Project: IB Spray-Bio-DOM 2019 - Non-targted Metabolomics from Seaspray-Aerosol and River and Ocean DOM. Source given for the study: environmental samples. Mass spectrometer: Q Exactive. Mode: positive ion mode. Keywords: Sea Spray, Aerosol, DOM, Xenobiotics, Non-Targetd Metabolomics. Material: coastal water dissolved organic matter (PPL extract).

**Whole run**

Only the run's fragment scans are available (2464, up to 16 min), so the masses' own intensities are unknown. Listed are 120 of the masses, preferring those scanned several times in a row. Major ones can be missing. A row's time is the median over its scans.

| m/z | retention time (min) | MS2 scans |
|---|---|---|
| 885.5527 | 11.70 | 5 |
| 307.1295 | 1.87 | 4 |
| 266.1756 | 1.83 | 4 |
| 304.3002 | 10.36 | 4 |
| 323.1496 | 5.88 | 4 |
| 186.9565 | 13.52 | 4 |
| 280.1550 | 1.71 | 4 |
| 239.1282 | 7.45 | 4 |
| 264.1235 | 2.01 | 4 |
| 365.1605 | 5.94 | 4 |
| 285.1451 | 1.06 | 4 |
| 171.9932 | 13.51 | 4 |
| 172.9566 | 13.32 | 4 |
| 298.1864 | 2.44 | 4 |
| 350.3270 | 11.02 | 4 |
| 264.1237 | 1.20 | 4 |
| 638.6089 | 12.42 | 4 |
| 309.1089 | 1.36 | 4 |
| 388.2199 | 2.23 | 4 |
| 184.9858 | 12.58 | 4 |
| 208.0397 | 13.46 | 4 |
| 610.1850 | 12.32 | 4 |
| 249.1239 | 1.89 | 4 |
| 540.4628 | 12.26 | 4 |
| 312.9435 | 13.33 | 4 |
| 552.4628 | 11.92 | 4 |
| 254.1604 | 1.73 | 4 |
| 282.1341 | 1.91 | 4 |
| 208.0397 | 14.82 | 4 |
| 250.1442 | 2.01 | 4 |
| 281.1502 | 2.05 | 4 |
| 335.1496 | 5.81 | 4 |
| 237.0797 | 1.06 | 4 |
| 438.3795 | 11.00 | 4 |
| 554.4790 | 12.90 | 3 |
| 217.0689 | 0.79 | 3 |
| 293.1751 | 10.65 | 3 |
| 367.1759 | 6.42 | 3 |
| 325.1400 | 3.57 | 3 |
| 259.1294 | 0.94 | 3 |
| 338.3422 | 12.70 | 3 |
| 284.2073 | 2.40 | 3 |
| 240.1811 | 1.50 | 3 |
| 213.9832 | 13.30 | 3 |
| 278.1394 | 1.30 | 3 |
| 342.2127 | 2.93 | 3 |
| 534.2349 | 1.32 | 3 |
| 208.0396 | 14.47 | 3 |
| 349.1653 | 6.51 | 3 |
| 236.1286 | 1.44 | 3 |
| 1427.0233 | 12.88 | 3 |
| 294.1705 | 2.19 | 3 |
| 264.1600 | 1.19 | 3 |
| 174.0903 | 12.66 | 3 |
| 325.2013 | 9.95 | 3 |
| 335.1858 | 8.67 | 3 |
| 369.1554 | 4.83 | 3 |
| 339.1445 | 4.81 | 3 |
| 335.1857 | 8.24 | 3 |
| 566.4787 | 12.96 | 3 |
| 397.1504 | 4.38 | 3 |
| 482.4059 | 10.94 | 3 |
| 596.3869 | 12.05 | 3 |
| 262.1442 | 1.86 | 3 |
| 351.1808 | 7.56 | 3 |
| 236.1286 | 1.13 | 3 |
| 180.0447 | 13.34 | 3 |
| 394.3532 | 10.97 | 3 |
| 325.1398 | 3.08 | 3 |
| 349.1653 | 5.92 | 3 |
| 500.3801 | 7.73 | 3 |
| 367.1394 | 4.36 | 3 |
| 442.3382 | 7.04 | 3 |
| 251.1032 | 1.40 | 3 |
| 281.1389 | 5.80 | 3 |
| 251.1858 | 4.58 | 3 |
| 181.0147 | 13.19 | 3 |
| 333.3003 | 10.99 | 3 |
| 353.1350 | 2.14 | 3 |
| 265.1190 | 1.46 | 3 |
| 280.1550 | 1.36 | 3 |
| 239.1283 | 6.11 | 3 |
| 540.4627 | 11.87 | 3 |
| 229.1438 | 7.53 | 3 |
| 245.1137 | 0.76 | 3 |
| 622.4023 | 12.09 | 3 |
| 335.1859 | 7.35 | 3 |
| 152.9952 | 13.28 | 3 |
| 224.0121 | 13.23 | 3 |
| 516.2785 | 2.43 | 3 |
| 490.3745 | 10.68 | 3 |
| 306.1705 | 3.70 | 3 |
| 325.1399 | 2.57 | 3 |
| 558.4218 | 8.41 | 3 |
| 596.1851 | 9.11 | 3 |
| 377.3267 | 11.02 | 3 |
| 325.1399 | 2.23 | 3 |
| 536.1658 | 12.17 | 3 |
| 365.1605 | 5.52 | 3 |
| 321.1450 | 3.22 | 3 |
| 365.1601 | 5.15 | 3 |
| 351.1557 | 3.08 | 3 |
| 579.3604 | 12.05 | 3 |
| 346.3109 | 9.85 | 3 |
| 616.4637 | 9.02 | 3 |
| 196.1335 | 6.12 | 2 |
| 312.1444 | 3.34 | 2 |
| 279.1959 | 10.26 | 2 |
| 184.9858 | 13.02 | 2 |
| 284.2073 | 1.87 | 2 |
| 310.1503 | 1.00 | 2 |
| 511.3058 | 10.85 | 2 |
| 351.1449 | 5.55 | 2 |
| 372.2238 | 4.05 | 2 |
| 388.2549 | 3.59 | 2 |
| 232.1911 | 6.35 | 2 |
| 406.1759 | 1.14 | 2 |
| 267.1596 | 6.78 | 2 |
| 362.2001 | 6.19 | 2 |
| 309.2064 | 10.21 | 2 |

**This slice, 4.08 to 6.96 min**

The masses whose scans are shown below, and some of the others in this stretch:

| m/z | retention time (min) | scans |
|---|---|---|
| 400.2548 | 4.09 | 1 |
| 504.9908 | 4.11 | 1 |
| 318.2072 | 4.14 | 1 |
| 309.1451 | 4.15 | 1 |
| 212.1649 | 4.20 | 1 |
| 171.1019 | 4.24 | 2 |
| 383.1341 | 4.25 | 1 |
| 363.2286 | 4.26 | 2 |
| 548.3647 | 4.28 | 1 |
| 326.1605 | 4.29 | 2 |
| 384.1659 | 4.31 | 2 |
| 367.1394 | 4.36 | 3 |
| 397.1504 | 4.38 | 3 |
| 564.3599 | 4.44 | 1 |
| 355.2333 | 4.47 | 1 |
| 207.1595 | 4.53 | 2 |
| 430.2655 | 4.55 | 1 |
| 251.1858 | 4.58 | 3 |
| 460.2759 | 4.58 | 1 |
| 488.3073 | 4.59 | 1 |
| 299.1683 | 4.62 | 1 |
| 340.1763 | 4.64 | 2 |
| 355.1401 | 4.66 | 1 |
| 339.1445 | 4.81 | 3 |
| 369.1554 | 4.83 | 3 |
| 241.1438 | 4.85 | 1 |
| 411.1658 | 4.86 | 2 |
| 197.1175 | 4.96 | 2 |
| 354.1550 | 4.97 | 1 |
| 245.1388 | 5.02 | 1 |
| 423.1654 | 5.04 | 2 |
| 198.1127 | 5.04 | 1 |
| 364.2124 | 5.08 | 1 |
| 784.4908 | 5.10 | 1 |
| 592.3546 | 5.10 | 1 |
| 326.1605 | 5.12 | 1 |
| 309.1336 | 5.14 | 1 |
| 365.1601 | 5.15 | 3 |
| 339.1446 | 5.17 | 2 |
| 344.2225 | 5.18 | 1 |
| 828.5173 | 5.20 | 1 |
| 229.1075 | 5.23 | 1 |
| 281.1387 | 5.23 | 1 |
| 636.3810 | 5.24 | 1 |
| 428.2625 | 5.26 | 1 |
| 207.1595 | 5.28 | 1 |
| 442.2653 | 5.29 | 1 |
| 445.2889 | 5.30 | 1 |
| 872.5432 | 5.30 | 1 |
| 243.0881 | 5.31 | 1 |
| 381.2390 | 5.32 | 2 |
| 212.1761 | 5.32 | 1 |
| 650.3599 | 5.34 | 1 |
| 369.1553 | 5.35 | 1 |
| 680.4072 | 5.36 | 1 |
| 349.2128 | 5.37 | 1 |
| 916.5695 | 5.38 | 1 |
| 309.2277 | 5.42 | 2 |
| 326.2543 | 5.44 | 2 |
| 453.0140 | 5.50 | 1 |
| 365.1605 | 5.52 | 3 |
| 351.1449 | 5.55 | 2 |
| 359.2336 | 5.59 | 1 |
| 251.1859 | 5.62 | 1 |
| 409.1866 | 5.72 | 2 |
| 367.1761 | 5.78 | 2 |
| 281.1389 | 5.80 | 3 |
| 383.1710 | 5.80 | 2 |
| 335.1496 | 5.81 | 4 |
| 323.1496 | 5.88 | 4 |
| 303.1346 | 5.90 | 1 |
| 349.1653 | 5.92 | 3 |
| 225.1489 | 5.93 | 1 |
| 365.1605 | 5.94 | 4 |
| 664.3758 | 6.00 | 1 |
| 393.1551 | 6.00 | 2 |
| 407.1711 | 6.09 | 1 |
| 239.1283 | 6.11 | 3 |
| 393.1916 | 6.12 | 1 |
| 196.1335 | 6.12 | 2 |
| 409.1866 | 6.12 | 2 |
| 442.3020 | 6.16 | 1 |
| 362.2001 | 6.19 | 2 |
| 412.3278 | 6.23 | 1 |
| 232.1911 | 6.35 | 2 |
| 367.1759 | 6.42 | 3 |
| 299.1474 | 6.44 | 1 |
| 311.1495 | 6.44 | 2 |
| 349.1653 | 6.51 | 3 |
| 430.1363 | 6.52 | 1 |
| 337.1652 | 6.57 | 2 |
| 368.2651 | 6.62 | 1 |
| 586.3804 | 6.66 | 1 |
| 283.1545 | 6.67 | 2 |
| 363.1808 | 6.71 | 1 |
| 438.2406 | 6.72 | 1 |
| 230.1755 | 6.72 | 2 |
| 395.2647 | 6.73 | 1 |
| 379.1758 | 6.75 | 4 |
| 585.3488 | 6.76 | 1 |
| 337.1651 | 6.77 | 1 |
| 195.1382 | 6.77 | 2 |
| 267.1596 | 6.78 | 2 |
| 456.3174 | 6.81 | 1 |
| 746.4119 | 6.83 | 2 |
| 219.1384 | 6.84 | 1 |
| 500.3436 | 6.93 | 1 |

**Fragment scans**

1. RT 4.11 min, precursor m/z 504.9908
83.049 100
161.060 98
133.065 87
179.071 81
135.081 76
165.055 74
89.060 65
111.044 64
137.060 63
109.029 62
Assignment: Small ions: 137.060 C8H9O2+, 135.081 C9H11O+, 111.044 C6H7O2+, 109.029 C6H5O2+, 89.060 C4H9O2+, 83.049 C5H7O+. Commonly read as 89.060 (polyethylene glycol unit), though other structures fit.

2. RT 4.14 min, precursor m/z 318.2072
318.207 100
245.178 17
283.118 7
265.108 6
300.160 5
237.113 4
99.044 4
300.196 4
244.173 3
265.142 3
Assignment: Composition C19H28NO3+; not identified further.

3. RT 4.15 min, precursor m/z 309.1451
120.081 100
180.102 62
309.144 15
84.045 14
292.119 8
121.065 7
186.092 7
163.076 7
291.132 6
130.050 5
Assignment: Composition C15H21N2O5+; not identified further. Estimated probability 1.00. Likely class: Carboxylic acids and derivatives.
Peak formulas, by exact mass: 309.144 C15H21N2O5+ (precursor); 292.119 C15H18NO5+ (loss of NH3); 186.092 C12H12NO+ (loss of C3H9NO4); 180.102 C10H14NO2+ (loss of C5H7NO3); 163.076 C10H11O2+ (loss of C5H10N2O3); 130.050 C5H8NO3+ (loss of C10H13NO2); 121.065 C8H9O+ (loss of C7H12N2O4); 120.081 C8H10N+ (loss of C7H11NO5); 84.045 C4H6NO+

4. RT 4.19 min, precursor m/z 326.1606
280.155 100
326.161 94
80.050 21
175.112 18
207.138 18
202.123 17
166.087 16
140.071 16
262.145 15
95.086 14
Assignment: Level 3: related to the [M+H]+ ion of 3-Pyrrolidineacetic acid, 2-carboxy-4-[(1Z,3E,5R)-5-carboxy-1-methyl-1,3-hexadien-1-yl]-, (2S,3S,4S)-, CC(=CC=CC(C)C(=O)O)C1CNC(C(=O)O)C1CC(=O)O, with +CH2 (+14.0157 Da). That gives C16H23NO6 ([M+H]+). Most simply one more CH2 (methylated form or homolog), position undetermined. The formula is firmer than the structure.
Peak formulas, by exact mass: 326.161 C16H24NO6+ (precursor); 280.155 C15H22NO4+ (loss of CH2O2); 262.145 C15H20NO3+ (loss of CH2O2 + H2O); 207.138 C13H19O2+ (loss of C3H5NO4); 202.123 C13H16NO+ (loss of C3H8O5); 175.112 C12H15O+ (loss of C4H9NO5); 166.087 C9H12NO2+ (loss of C7H12O4); 140.071 C7H10NO2+ (loss of C9H14O4); 95.086 C7H11+; 80.050 C5H6N+

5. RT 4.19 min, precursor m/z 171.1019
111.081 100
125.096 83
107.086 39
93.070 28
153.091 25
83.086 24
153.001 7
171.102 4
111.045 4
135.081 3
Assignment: Composition C9H15O3+; not identified further. Estimated probability 1.00.
Peak formulas, by exact mass: 171.102 C9H15O3+ (precursor); 153.091 C9H13O2+ (loss of H2O); 125.096 C8H13O+ (loss of CH2O2); 111.081 C7H11O+ (loss of C2H4O2); 111.045 C6H7O2+ (loss of C3H8O); 107.086 C8H11+ (loss of CH2O2 + H2O); 93.070 C7H9+ (loss of C2H6O3); 83.086 C6H11+ (loss of C3H4O3)

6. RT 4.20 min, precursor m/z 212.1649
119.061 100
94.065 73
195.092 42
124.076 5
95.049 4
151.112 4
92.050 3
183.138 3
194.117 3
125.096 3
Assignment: Best ion formula, uncertain: C12H22NO2+.

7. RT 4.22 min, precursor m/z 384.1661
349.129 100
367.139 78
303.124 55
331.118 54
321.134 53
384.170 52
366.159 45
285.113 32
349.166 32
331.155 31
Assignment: Likely formula C18H22O8 ([M+NH4]+, ion C18H26NO8+). Estimated probability 0.94.
Peak formulas, by exact mass: 384.170 C18H26NO8+ (precursor); 367.139 C18H23O8+ (loss of NH3); 349.129 C18H21O7+ (loss of H2O + NH3); 331.118 C18H19O6+ (loss of 2 H2O + NH3); 321.134 C17H21O6+ (loss of CH5NO2); 303.124 C17H19O5+; 285.113 C17H17O4+

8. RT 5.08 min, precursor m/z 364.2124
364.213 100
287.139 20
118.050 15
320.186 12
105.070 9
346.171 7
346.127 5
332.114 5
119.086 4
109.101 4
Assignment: Best ion formula, uncertain: C20H30NO5+. This ion alone may not settle the call. Estimated probability 0.63.
Peak formulas, by exact mass: 364.213 C20H30NO5+ (precursor); 320.186 C18H26NO4+ (loss of C2H4O); 119.086 C9H11+; 118.050 C4H8NO3+; 109.101 C8H13+; 105.070 C8H9+

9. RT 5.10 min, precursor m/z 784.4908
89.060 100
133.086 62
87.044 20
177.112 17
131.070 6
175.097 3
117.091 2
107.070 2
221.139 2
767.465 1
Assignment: [M+NH4]+ of C34H70O18, probably HO-PEG17-OH, OCCOCCOCCOCCOCCOCCOCCOCCOCCOCCOCCOCCOCCOCCOCCOCCOCCO. Estimated probability 0.87. Likely class: Organooxygen compounds.
Peak formulas, by exact mass: 177.112 C8H17O4+ (*CCOCCOCCOCCO); 133.086 C6H13O3+ (*CCOCCOCCO); 131.070 C6H11O3+; 89.060 C4H9O2+ (*CCOCCO); 87.044 C4H7O2+
Structure candidates for C34H70O18 [M+NH4]+, most likely first: 87% HO-PEG17-OH, OCCOCCOCCOCCOCCOCCOCCOCCOCCOCCOCCOCCOCCOCCOCCOCCOCCO; 13% none of these

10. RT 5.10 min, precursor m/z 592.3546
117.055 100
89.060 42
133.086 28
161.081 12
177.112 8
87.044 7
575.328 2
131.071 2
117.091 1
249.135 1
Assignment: [M+NH4]+ of C25H50O14, probably COC(=O)COCCOCCOCCOCCOCCOCCOCCOCCOCCOCCOCCO. Estimated probability 0.74. Likely class: Carboxylic acids and derivatives.
Peak formulas, by exact mass: 177.112 C8H17O4+ (*CCOCCOCCOCCO); 161.081 C7H13O4+; 133.086 C6H13O3+ (*CCOCCOCCO); 117.055 C5H9O3+; 89.060 C4H9O2+ (*CCOCCO); 87.044 C4H7O2+
Structure candidates for C25H50O14 [M+NH4]+, most likely first: 74% COC(=O)COCCOCCOCCOCCOCCOCCOCCOCCOCCOCCOCCO; 26% none of these

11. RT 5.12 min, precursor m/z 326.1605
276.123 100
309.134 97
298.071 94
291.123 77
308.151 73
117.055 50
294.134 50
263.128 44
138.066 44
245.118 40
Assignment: Precursor loses NH3 to 309.134, CH4O to 294.134, H2O + NH3 to 291.123. Small ions: 138.066 C6H8N3O+, 117.055 C5H9O3+.

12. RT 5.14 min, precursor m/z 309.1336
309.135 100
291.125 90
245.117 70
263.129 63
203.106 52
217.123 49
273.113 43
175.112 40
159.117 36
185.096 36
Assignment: Composition C16H21O6+; not identified further. Estimated probability 1.00.
Peak formulas, by exact mass: 309.135 C16H21O6+ (precursor); 273.113 C16H17O4+ (loss of 2 H2O); 263.129 C15H19O4+ (loss of CH2O2); 245.117 C15H17O3+ (loss of CH2O2 + H2O); 217.123 C14H17O2+ (loss of C2H4O4); 203.106 C13H15O2+ (loss of C3H6O4); 185.096 C13H13O+ (loss of C3H8O5); 175.112 C12H15O+ (loss of C4H6O5); 159.117 C12H15+ (loss of C4H6O6)

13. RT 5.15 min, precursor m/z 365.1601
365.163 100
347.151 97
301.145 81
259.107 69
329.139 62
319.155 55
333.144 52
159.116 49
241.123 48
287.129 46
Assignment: Precursor loses H2O to 347.151, 2 H2O to 329.139, CH2O2 to 319.155, CH2O2 + H2O to 301.145.

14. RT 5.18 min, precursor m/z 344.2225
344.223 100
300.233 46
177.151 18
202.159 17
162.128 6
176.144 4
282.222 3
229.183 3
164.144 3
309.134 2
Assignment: Likely formula C21H29NO3 ([M+H]+, ion C21H30NO3+). Estimated probability 0.70. Likely class: Pyridines and derivatives.
Peak formulas, by exact mass: 344.223 C21H30NO3+ (precursor); 300.233 C20H30NO+ (loss of CO2); 282.222 C20H28N+ (loss of CH2O3); 202.159 C14H20N+ (loss of C7H10O3); 177.151 C12H19N+•; 176.144 C12H18N+ (loss of C9H12O3); 164.144 C11H18N+ (loss of C10H12O3); 162.128 C11H16N+ (loss of C10H14O3)

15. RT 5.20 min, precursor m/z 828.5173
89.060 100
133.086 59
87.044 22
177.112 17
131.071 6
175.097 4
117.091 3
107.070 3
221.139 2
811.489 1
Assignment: [M+NH4]+ of C36H74O19, probably OCCOCCOCCOCCOCCOCCOCCOCCOCCOCCOCCOCCOCCOCCOCCOCCOCCOCCO. Estimated probability 0.70.
Peak formulas, by exact mass: 177.112 C8H17O4+ (*CCOCCOCCOCCO); 133.086 C6H13O3+ (*CCOCCOCCO); 131.071 C6H11O3+; 89.060 C4H9O2+ (*CCOCCO); 87.044 C4H7O2+
Structure candidates for C36H74O19 [M+NH4]+, most likely first: 70% OCCOCCOCCOCCOCCOCCOCCOCCOCCOCCOCCOCCOCCOCCOCCOCCOCCOCCO; 30% none of these

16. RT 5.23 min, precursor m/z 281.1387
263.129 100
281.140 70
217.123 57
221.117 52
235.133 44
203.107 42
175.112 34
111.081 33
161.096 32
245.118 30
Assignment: Likely formula C15H20O5 ([M+H]+, ion C15H21O5+). Estimated probability 0.83.
Peak formulas, by exact mass: 281.140 C15H21O5+ (precursor); 263.129 C15H19O4+ (loss of H2O); 245.118 C15H17O3+ (loss of 2 H2O); 235.133 C14H19O3+ (loss of CH2O2); 217.123 C14H17O2+ (loss of CH2O2 + H2O); 203.107 C13H15O2+ (loss of C2H6O3); 175.112 C12H15O+ (loss of C3H6O4); 161.096 C11H13O+ (loss of C4H8O4); 111.081 C7H11O+ (loss of C8H10O4)

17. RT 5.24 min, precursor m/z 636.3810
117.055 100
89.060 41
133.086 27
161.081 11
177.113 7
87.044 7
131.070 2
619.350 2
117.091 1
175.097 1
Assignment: [M+NH4]+ of C27H54O15, probably COC(=O)COCCOCCOCCOCCOCCOCCOCCOCCOCCOCCOCCOCCO. Estimated probability 0.74. Likely class: Carboxylic acids and derivatives.
Peak formulas, by exact mass: 177.113 C8H17O4+ (*CCOCCOCCOCCO); 161.081 C7H13O4+; 133.086 C6H13O3+ (*CCOCCOCCO); 117.055 C5H9O3+; 89.060 C4H9O2+ (*CCOCCO); 87.044 C4H7O2+
Structure candidates for C27H54O15 [M+NH4]+, most likely first: 74% COC(=O)COCCOCCOCCOCCOCCOCCOCCOCCOCCOCCOCCOCCO; 6% O=C(O)CCOCCOCCOCCOCCOCCOCCOCCOCCOCCOCCOCCOCCO; 20% none of these

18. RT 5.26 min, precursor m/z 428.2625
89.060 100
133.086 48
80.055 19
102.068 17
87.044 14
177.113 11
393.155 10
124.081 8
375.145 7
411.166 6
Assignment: Small ions: 133.086 C6H13O3+, 89.060 C4H9O2+, 87.044 C4H7O2+. Commonly read as 133.086 (polyethylene glycol unit), 89.060 (polyethylene glycol unit), though other structures fit.

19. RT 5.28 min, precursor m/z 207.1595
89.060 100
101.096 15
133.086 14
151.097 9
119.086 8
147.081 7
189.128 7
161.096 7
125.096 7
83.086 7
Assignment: Tentatively Triethylene glycol monobutyl ether, CCCCOCCOCCOCCO (C10H22O4, [M+H]+). Estimated probability 0.62. Likely class: Organooxygen compounds.
Peak formulas, by exact mass: 151.097 C6H15O4+ (loss of C4H8); 133.086 C6H13O3+ (loss of C4H10O); 125.096 C8H13O+; 119.086 C9H11+; 101.096 C6H13O+ (loss of C4H10O3); 89.060 C4H9O2+ (loss of C6H14O2); 83.086 C6H11+
Structure candidates for C10H22O4 [M+H]+, most likely first: 62% Triethylene glycol monobutyl ether, CCCCOCCOCCOCCO; 38% none of these

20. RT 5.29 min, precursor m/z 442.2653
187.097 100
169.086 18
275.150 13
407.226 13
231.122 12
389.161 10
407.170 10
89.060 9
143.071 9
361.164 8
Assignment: Likely formula C19H36O10 ([M+NH4]+, ion C19H40NO10+). A better scan would help confirm this. Estimated probability 0.90.
Peak formulas, by exact mass: 231.122 C11H19O5+; 187.097 C9H15O4+; 169.086 C9H13O3+; 143.071 C7H11O3+; 89.060 C4H9O2+
Structure candidates for C19H36O10 [M+NH4]+, most likely first: 13% O=C(O)CCCCCC(=O)OCCOCCOCCOCCOCCOCCO (in silico); 87% none of these

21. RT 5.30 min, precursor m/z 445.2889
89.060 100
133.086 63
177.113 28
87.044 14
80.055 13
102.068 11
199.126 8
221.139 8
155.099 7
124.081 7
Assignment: Small ions: 133.086 C6H13O3+, 89.060 C4H9O2+, 87.044 C4H7O2+. Commonly read as 133.086 (polyethylene glycol unit), 89.060 (polyethylene glycol unit), though other structures fit.

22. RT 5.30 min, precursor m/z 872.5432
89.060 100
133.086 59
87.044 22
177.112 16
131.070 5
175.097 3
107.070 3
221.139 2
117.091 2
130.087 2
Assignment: [M+NH4]+ of C38H78O20, probably OCCOCCOCCOCCOCCOCCOCCOCCOCCOCCOCCOCCOCCOCCOCCOCCOCCOCCOCCO. Estimated probability 0.73. Likely class: Organooxygen compounds.
Peak formulas, by exact mass: 177.112 C8H17O4+ (*CCOCCOCCOCCO); 133.086 C6H13O3+ (*CCOCCOCCO); 131.070 C6H11O3+; 89.060 C4H9O2+ (*CCOCCO); 87.044 C4H7O2+
Structure candidates for C38H78O20 [M+NH4]+, most likely first: 73% OCCOCCOCCOCCOCCOCCOCCOCCOCCOCCOCCOCCOCCOCCOCCOCCOCCOCCOCCO; 27% none of these

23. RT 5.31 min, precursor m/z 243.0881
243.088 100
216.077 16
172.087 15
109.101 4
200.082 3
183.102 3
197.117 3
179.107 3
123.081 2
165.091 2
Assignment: Tentatively lumichrome, Cc1cc2nc3[nH]c(=O)[nH]c(=O)c3nc2cc1C (C12H10N4O2, [M+H]+). Estimated probability 0.62. Likely class: Pteridines and derivatives.
Peak formulas, by exact mass: 243.088 C12H11N4O2+ (precursor); 216.077 C11H10N3O2+ (loss of HCN); 200.082 C11H10N3O+ (loss of HNCO); 172.087 C10H10N3+ (loss of C2HNO2)
Structure candidates for C12H10N4O2 [M+H]+, most likely first: 62% lumichrome, Cc1cc2nc3[nH]c(=O)[nH]c(=O)c3nc2cc1C; 4% Cc1cc(C)c2nc3c(=O)[nH][nH]c(=O)c3nc2c1; 3% 9,10-dimethylbenzo[g]pteridine-2,4-dione, Cc1cccc2nc3c(=O)[nH]c(=O)nc-3n(C)c12; 31% none of these

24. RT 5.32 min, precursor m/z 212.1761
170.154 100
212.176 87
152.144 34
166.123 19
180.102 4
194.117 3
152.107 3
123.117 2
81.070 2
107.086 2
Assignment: Likely formula C11H21N3O ([M+H]+, ion C11H22N3O+). Estimated probability 0.80.
Peak formulas, by exact mass: 212.176 C11H22N3O+ (precursor); 170.154 C10H20NO+ (loss of CH2N2); 166.123 C10H16NO+ (loss of CH6N2); 152.144 C10H18N+ (loss of CH4N2O)

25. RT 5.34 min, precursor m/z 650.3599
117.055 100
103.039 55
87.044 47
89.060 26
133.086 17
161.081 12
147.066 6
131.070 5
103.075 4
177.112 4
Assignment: [M+NH4]+ of C27H52O16, probably COC(=O)COCCOCCOCCOCCOCCOCCOCCOCCOCCOCCOCCOCC(=O)O. Estimated probability 0.70. Likely class: Carboxylic acids and derivatives.
Peak formulas, by exact mass: 161.081 C7H13O4+ (*CCOCCOCC(=O)OC); 147.066 C6H11O4+; 133.086 C6H13O3+; 131.070 C6H11O3+; 117.055 C5H9O3+ (*CCOCC(=O)OC); 103.075 C5H11O2+; 103.039 C4H7O3+; 89.060 C4H9O2+; 87.044 C4H7O2+
Structure candidates for C27H52O16 [M+NH4]+, most likely first: 70% COC(=O)COCCOCCOCCOCCOCCOCCOCCOCCOCCOCCOCCOCC(=O)O; 30% none of these

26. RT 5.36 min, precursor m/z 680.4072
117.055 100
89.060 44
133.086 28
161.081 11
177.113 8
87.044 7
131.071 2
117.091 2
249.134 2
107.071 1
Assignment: Tentatively COC(=O)COCCOCCOCCOCCOCCOCCOCCOCCOCCOCCOCCOCCOCCO (C29H58O16, [M+NH4]+). Estimated probability 0.69.
Peak formulas, by exact mass: 177.113 C8H17O4+; 161.081 C7H13O4+; 133.086 C6H13O3+; 117.055 C5H9O3+; 89.060 C4H9O2+; 87.044 C4H7O2+
Structure candidates for C29H58O16 [M+NH4]+, most likely first: 69% COC(=O)COCCOCCOCCOCCOCCOCCOCCOCCOCCOCCOCCOCCOCCO; 3% O=C(O)CCOCCOCCOCCOCCOCCOCCOCCOCCOCCOCCOCCOCCOCCO; 28% none of these

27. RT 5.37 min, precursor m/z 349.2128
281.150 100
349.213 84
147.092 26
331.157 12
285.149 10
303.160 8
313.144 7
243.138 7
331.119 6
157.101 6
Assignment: Best ion formula, uncertain: C19H29N2O4+. Estimated probability 0.58.
Peak formulas, by exact mass: 349.213 C19H29N2O4+ (precursor); 303.160 C18H23O4+ (loss of CH6N2); 285.149 C18H21O3+; 281.150 C14H21N2O4+ (loss of C5H8); 243.138 C16H19O2+ (loss of C3H10N2O2); 157.101 C12H13+ (loss of C7H16N2O4); 147.092 C9H11N2+

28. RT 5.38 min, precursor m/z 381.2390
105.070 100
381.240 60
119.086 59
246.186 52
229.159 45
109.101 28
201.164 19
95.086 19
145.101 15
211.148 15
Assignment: Formula candidates: C20H33N2O5+ 0.71. Assuming C20H33N2O5+: assigned ions: 246.186 C16H24NO+, 229.159 C16H21O+, 201.164 C15H21+, 145.101 C11H13+, 119.086 C9H11+, 109.101 C8H13+, 105.070 C8H9+, 95.086 C7H11+.

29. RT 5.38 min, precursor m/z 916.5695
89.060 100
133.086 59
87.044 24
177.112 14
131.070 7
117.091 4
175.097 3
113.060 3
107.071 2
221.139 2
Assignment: [M+NH4]+ of C40H82O21, probably OCCOCCOCCOCCOCCOCCOCCOCCOCCOCCOCCOCCOCCOCCOCCOCCOCCOCCOCCOCCO. Estimated probability 0.77. Likely class: Organooxygen compounds.
Peak formulas, by exact mass: 177.112 C8H17O4+ (*CCOCCOCCOCCO); 133.086 C6H13O3+ (*CCOCCOCCO); 131.070 C6H11O3+; 89.060 C4H9O2+ (*CCOCCO); 87.044 C4H7O2+
Structure candidates for C40H82O21 [M+NH4]+, most likely first: 77% OCCOCCOCCOCCOCCOCCOCCOCCOCCOCCOCCOCCOCCOCCOCCOCCOCCOCCOCCOCCO; 23% none of these

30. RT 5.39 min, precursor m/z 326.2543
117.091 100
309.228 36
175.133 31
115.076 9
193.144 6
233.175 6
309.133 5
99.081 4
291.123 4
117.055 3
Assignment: [M+NH4]+ of C15H32O6; a weak lead is PPG (5), CC(O)COC(C)COC(C)COC(C)COC(C)CO or something close to it. Estimated probability 0.57. Likely class: Organooxygen compounds.
Peak formulas, by exact mass: 309.228 C15H33O6+ (loss of NH3); 233.175 C12H25O4+; 193.144 C9H21O4+ (loss of C6H15NO2); 175.133 C9H19O3+; 117.091 C6H13O2+; 115.076 C6H11O2+; 99.081 C6H11O+
Structure candidates for C15H32O6 [M+NH4]+, most likely first: 33% PPG (5), CC(O)COC(C)COC(C)COC(C)COC(C)CO; 22% OCCCOCCCOCCCOCCCOCCCO; 6% CC(O)COCC(C)OCC(C)OCC(C)OCC(C)O (in silico); 4% CC(O)COC(C)COCC(C)OCC(C)OCC(C)O; 3% CC(O)COCC(C)OC(C)COCC(C)OC(C)CO; 32% none of these

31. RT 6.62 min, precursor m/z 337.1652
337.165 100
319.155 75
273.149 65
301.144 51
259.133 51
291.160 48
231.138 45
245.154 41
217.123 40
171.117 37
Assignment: Composition C18H25O6+; not identified further. Estimated probability 1.00.
Peak formulas, by exact mass: 337.165 C18H25O6+ (precursor); 319.155 C18H23O5+ (loss of H2O); 301.144 C18H21O4+ (loss of 2 H2O); 291.160 C17H23O4+ (loss of CH2O2); 273.149 C17H21O3+ (loss of CH2O2 + H2O); 259.133 C16H19O3+ (loss of C2H6O3); 245.154 C16H21O2+ (loss of C2H4O4); 231.138 C15H19O2+ (loss of C3H6O4); 217.123 C14H17O2+ (loss of C4H8O4); 171.117 C13H15+ (loss of C5H10O6)

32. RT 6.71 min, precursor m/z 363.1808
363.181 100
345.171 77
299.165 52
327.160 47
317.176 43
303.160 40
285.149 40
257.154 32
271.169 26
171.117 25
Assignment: Likely formula C20H26O6 ([M+H]+, ion C20H27O6+). Estimated probability 0.94.
Peak formulas, by exact mass: 363.181 C20H27O6+ (precursor); 345.171 C20H25O5+ (loss of H2O); 327.160 C20H23O4+ (loss of 2 H2O); 317.176 C19H25O4+ (loss of CH2O2); 303.160 C18H23O4+ (loss of C2H4O2); 299.165 C19H23O3+ (loss of CH2O2 + H2O); 285.149 C18H21O3+ (loss of C2H6O3); 271.169 C18H23O2+ (loss of C2H4O4); 257.154 C17H21O2+ (loss of C3H6O4); 171.117 C13H15+ (loss of C7H12O6)

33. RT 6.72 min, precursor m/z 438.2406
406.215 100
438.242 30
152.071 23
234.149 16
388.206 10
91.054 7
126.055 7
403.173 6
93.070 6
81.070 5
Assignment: Precursor loses CH4O to 406.215. Small ions: 152.071 C8H10NO2+, 126.055 C6H8NO2+, 93.070 C7H9+, 91.054 C7H7+, 81.070 C6H9+.

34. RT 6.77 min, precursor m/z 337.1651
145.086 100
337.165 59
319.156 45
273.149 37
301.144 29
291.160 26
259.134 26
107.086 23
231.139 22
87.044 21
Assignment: Likely formula C18H24O6 ([M+H]+, ion C18H25O6+). Estimated probability 0.95.
Peak formulas, by exact mass: 337.165 C18H25O6+ (precursor); 301.144 C18H21O4+ (loss of 2 H2O); 291.160 C17H23O4+ (loss of CH2O2); 273.149 C17H21O3+ (loss of CH2O2 + H2O); 259.134 C16H19O3+ (loss of C2H6O3); 231.139 C15H19O2+ (loss of C3H6O4); 145.086 C7H13O3+ (loss of C11H12O3); 107.086 C8H11+; 87.044 C4H7O2+

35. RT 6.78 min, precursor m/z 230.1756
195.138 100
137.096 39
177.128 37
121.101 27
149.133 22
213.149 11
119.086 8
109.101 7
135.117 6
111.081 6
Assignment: Likely formula C12H20O3 ([M+NH4]+, ion C12H24NO3+). Estimated probability 0.97. Likely class: Lactones.
Peak formulas, by exact mass: 213.149 C12H21O3+ (loss of NH3); 195.138 C12H19O2+ (loss of H2O + NH3); 177.128 C12H17O+ (loss of 2 H2O + NH3); 149.133 C11H17+; 137.096 C9H13O+; 135.117 C10H15+; 121.101 C9H13+; 119.086 C9H11+; 111.081 C7H11O+ (loss of C5H13NO2); 109.101 C8H13+ (loss of C4H11NO3)

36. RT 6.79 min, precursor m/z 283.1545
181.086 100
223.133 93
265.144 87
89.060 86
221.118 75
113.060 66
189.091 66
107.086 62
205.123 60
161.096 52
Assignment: Composition C15H23O5+; not identified further. Estimated probability 1.00.
Peak formulas, by exact mass: 265.144 C15H21O4+ (loss of H2O); 223.133 C13H19O3+ (loss of C2H4O2); 221.118 C13H17O3+ (loss of C2H6O2); 205.123 C13H17O2+ (loss of C2H6O3); 189.091 C12H13O2+; 181.086 C10H13O3+ (loss of C5H10O2); 161.096 C11H13O+ (loss of C4H10O4); 113.060 C6H9O2+ (loss of C9H14O3); 107.086 C8H11+ (loss of C7H12O5); 89.060 C4H9O2+ (loss of C11H14O3)
Structure candidates for C15H22O5 [M+H]+, most likely first: 8% artemisinin, CC1CCC2C(C)C(=O)OC3OC4(C)CCC1C32OO4; 6% CC1COC2OC3(C)CCC4C(C)C(=O)CC1C24OO3; 5% CC1CCC2C(C)C(=O)OC3OC4(C)OC4CC1C32O; 4% CC1CCC2CC(=O)OC3(C)OC4(C)CCC1C23OO4; 77% none of these

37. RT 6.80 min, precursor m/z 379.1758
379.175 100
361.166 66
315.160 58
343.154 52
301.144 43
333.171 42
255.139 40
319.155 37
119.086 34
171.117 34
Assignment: Likely formula C20H26O7 ([M+H]+, ion C20H27O7+). Estimated probability 0.91.
Peak formulas, by exact mass: 379.175 C20H27O7+ (precursor); 361.166 C20H25O6+ (loss of H2O); 343.154 C20H23O5+ (loss of 2 H2O); 333.171 C19H25O5+ (loss of CH2O2); 319.155 C18H23O5+ (loss of C2H4O2); 315.160 C19H23O4+ (loss of CH2O2 + H2O); 301.144 C18H21O4+ (loss of C2H6O3); 255.139 C17H19O2+ (loss of C3H8O5); 171.117 C13H15+; 119.086 C9H11+

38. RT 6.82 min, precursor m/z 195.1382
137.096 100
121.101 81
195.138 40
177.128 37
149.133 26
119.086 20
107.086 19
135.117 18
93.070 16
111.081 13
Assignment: Comes out with scan 35, and the two masses fit one molecule, C12H20O3, as [M+NH4]+ there and [M+H-H2O]+ here. The ion is then C12H19O2+.
Peak formulas, by exact mass: 195.138 C12H19O2+ (precursor); 177.128 C12H17O+ (loss of H2O); 149.133 C11H17+ (loss of CH2O2); 137.096 C9H13O+ (loss of C3H6O); 135.117 C10H15+ (loss of C2H4O2); 121.101 C9H13+ (loss of C3H6O2); 119.086 C9H11+ (loss of C3H8O2); 111.081 C7H11O+ (loss of C5H8O); 107.086 C8H11+ (loss of C4H8O2); 93.070 C7H9+ (loss of C5H10O2)

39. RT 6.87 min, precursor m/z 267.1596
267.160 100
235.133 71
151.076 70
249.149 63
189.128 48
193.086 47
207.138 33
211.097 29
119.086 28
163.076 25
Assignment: Composition C15H23O4+; not identified further. Estimated probability 1.00.
Peak formulas, by exact mass: 267.160 C15H23O4+ (precursor); 249.149 C15H21O3+ (loss of H2O); 235.133 C14H19O3+ (loss of CH4O); 211.097 C11H15O4+ (loss of C4H8); 207.138 C13H19O2+ (loss of C2H4O2); 193.086 C11H13O3+ (loss of C4H10O); 189.128 C13H17O+ (loss of C2H6O3); 163.076 C10H11O2+ (loss of C5H12O2); 151.076 C9H11O2+ (loss of C6H12O2); 119.086 C9H11+ (loss of C6H12O4)

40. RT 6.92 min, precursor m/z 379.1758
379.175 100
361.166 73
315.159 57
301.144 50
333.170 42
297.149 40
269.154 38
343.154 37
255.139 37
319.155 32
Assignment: Likely formula C20H26O7 ([M+H]+, ion C20H27O7+). Estimated probability 0.88.
Peak formulas, by exact mass: 379.175 C20H27O7+ (precursor); 361.166 C20H25O6+ (loss of H2O); 343.154 C20H23O5+ (loss of 2 H2O); 333.170 C19H25O5+ (loss of CH2O2); 319.155 C18H23O5+ (loss of C2H4O2); 315.159 C19H23O4+ (loss of CH2O2 + H2O); 301.144 C18H21O4+ (loss of C2H6O3); 297.149 C19H21O3+; 269.154 C18H21O2+ (loss of C2H6O5); 255.139 C17H19O2+ (loss of C3H8O5)

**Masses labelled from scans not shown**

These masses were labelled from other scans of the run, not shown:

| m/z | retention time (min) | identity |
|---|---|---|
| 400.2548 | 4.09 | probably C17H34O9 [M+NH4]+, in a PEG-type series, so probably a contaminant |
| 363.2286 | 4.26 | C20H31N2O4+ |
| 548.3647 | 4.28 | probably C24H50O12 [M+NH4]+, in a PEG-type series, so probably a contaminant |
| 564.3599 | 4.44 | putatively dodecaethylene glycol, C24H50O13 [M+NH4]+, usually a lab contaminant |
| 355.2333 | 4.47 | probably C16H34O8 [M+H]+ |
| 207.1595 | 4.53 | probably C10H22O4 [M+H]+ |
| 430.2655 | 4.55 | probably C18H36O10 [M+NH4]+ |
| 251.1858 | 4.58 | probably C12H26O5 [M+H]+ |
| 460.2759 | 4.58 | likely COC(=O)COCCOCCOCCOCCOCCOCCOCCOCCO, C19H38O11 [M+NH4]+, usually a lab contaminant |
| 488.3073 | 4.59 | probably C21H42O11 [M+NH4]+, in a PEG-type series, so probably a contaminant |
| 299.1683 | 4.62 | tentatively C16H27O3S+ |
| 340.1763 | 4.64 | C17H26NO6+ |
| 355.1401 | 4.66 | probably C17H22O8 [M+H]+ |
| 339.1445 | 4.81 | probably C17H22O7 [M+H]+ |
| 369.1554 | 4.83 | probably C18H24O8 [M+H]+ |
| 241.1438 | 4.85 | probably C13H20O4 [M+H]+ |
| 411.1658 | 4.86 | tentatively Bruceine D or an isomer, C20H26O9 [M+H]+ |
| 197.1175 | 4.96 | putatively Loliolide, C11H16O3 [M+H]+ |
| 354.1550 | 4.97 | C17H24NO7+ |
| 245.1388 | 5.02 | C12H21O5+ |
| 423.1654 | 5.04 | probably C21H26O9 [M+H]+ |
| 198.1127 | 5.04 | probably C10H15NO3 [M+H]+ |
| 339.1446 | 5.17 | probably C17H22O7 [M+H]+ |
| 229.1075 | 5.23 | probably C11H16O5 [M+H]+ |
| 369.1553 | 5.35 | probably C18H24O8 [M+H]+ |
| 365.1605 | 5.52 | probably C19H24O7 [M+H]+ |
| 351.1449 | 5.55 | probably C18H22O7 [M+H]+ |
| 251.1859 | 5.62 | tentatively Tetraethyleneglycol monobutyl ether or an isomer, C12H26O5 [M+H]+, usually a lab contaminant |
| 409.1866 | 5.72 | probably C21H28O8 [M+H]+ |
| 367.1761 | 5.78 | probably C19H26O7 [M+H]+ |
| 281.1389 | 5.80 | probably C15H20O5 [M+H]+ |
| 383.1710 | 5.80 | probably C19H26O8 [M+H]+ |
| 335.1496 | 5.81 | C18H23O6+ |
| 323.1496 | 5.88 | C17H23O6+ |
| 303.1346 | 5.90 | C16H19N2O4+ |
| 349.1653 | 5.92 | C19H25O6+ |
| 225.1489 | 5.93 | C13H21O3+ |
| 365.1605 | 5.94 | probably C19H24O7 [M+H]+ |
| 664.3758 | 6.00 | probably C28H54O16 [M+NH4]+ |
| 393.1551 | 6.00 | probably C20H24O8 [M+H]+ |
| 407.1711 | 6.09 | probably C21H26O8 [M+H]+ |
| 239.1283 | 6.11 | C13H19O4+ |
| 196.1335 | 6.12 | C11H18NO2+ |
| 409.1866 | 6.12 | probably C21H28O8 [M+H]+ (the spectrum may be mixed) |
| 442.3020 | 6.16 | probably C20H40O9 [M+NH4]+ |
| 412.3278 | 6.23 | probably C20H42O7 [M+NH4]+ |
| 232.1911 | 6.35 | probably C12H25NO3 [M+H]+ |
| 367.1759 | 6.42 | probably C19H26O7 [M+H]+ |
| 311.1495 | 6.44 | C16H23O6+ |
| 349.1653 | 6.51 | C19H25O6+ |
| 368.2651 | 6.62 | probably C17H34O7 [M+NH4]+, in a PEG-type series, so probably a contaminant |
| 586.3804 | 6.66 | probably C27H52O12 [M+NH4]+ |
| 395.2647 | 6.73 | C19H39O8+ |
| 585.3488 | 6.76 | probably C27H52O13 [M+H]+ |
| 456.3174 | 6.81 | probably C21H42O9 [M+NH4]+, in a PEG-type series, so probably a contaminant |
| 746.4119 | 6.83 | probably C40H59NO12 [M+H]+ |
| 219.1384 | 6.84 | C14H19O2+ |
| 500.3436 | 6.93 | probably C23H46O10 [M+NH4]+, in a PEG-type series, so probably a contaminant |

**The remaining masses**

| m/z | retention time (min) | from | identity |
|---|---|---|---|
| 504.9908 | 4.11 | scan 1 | unknown |
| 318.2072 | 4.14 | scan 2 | probably C19H28NO3+ |
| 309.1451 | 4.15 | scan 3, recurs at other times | C15H21N2O5+ (perhaps background, or a peak's tail) |
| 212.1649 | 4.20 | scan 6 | tentatively C12H22NO2+ |
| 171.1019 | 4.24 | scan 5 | C9H15O3+ |
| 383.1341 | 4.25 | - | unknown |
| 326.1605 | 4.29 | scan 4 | probably C16H23NO6 [M+H]+ |
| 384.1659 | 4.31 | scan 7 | probably C18H22O8 [M+NH4]+ |
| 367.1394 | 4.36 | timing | probably [M+H]+ of the molecule that gives 384.1659 (C18H22O8) |
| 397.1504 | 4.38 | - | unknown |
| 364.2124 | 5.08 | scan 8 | tentatively C20H30NO5+ |
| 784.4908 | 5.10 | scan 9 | likely HO-PEG17-OH, C34H70O18 [M+NH4]+, usually a lab contaminant |
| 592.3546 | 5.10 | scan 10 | likely COC(=O)COCCOCCOCCOCCOCCOCCOCCOCCOCCOCCOCCO, C25H50O14 [M+NH4]+, usually a lab contaminant |
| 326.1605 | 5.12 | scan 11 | unknown |
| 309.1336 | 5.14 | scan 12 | C16H21O6+ |
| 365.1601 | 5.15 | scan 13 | unknown |
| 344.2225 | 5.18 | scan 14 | probably C21H29NO3 [M+H]+ |
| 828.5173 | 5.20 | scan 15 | likely OCCOCCOCCOCCOCCOCCOCCOCCOCCOCCOCCOCCOCCOCCOCCOCCOCCOCCO, C36H74O19 [M+NH4]+, usually a lab contaminant |
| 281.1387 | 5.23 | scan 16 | probably C15H20O5 [M+H]+ |
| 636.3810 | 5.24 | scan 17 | likely COC(=O)COCCOCCOCCOCCOCCOCCOCCOCCOCCOCCOCCOCCO, C27H54O15 [M+NH4]+, usually a lab contaminant |
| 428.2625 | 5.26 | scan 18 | unknown |
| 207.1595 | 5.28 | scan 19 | tentatively Triethylene glycol monobutyl ether, C10H22O4 [M+H]+, usually a lab contaminant |
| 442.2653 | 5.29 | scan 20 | probably C19H36O10 [M+NH4]+ |
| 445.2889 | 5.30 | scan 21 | unknown |
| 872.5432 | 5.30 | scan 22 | likely OCCOCCOCCOCCOCCOCCOCCOCCOCCOCCOCCOCCOCCOCCOCCOCCOCCOCCOCCO, C38H78O20 [M+NH4]+, usually a lab contaminant |
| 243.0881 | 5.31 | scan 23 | tentatively lumichrome, C12H10N4O2 [M+H]+ |
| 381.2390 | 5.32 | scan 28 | unknown |
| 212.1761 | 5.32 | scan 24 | probably C11H21N3O [M+H]+ |
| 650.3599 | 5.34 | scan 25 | likely COC(=O)COCCOCCOCCOCCOCCOCCOCCOCCOCCOCCOCCOCC(=O)O, C27H52O16 [M+NH4]+, usually a lab contaminant |
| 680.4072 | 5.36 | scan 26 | tentatively COC(=O)COCCOCCOCCOCCOCCOCCOCCOCCOCCOCCOCCOCCOCCO, C29H58O16 [M+NH4]+, usually a lab contaminant |
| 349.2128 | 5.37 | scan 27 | tentatively C19H29N2O4+ |
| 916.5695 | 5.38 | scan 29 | likely OCCOCCOCCOCCOCCOCCOCCOCCOCCOCCOCCOCCOCCOCCOCCOCCOCCOCCOCCOCCO, C40H82O21 [M+NH4]+, usually a lab contaminant |
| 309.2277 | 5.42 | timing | probably [M+H]+ of the molecule that gives 326.2543 (tentatively PPG (5) or an isomer), usually a lab contaminant |
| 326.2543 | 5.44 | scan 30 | tentatively PPG (5) or an isomer, C15H32O6 [M+NH4]+, usually a lab contaminant |
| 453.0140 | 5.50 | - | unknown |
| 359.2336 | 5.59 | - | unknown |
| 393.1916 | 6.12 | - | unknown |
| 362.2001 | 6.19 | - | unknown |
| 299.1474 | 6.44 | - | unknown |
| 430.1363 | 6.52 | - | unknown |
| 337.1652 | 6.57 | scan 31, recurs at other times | C18H25O6+ (perhaps background, or a peak's tail) |
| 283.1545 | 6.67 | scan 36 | C15H23O5+ |
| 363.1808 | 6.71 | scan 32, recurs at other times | probably C20H26O6 [M+H]+ (perhaps background, or a peak's tail) |
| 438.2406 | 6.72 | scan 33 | unknown |
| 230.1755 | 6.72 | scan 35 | probably C12H20O3 [M+NH4]+ |
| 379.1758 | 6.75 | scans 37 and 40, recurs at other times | probably C20H26O7 [M+H]+ (perhaps background, or a peak's tail) |
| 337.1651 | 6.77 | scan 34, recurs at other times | probably C18H24O6 [M+H]+ (perhaps background, or a peak's tail) |
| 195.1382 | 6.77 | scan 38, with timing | probably [M+H-H2O]+ of the molecule that gives 230.1755 (C12H20O3) |
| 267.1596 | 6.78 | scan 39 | C15H23O4+ |

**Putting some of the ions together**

- At 4.31 min, 2 masses probably come from one molecule, C18H22O8: 384.1659 [M+NH4]+ and 367.1394 [M+H]+.
- At 5.44 min, 2 masses probably come from one molecule, tentatively PPG (5) or an isomer (C15H32O6), usually a lab contaminant: 326.2543 [M+NH4]+ and 309.2277 [M+H]+.
- At 6.72 min, 2 masses probably come from one molecule, C12H20O3: 230.1755 [M+NH4]+ and 195.1382 [M+H-H2O]+.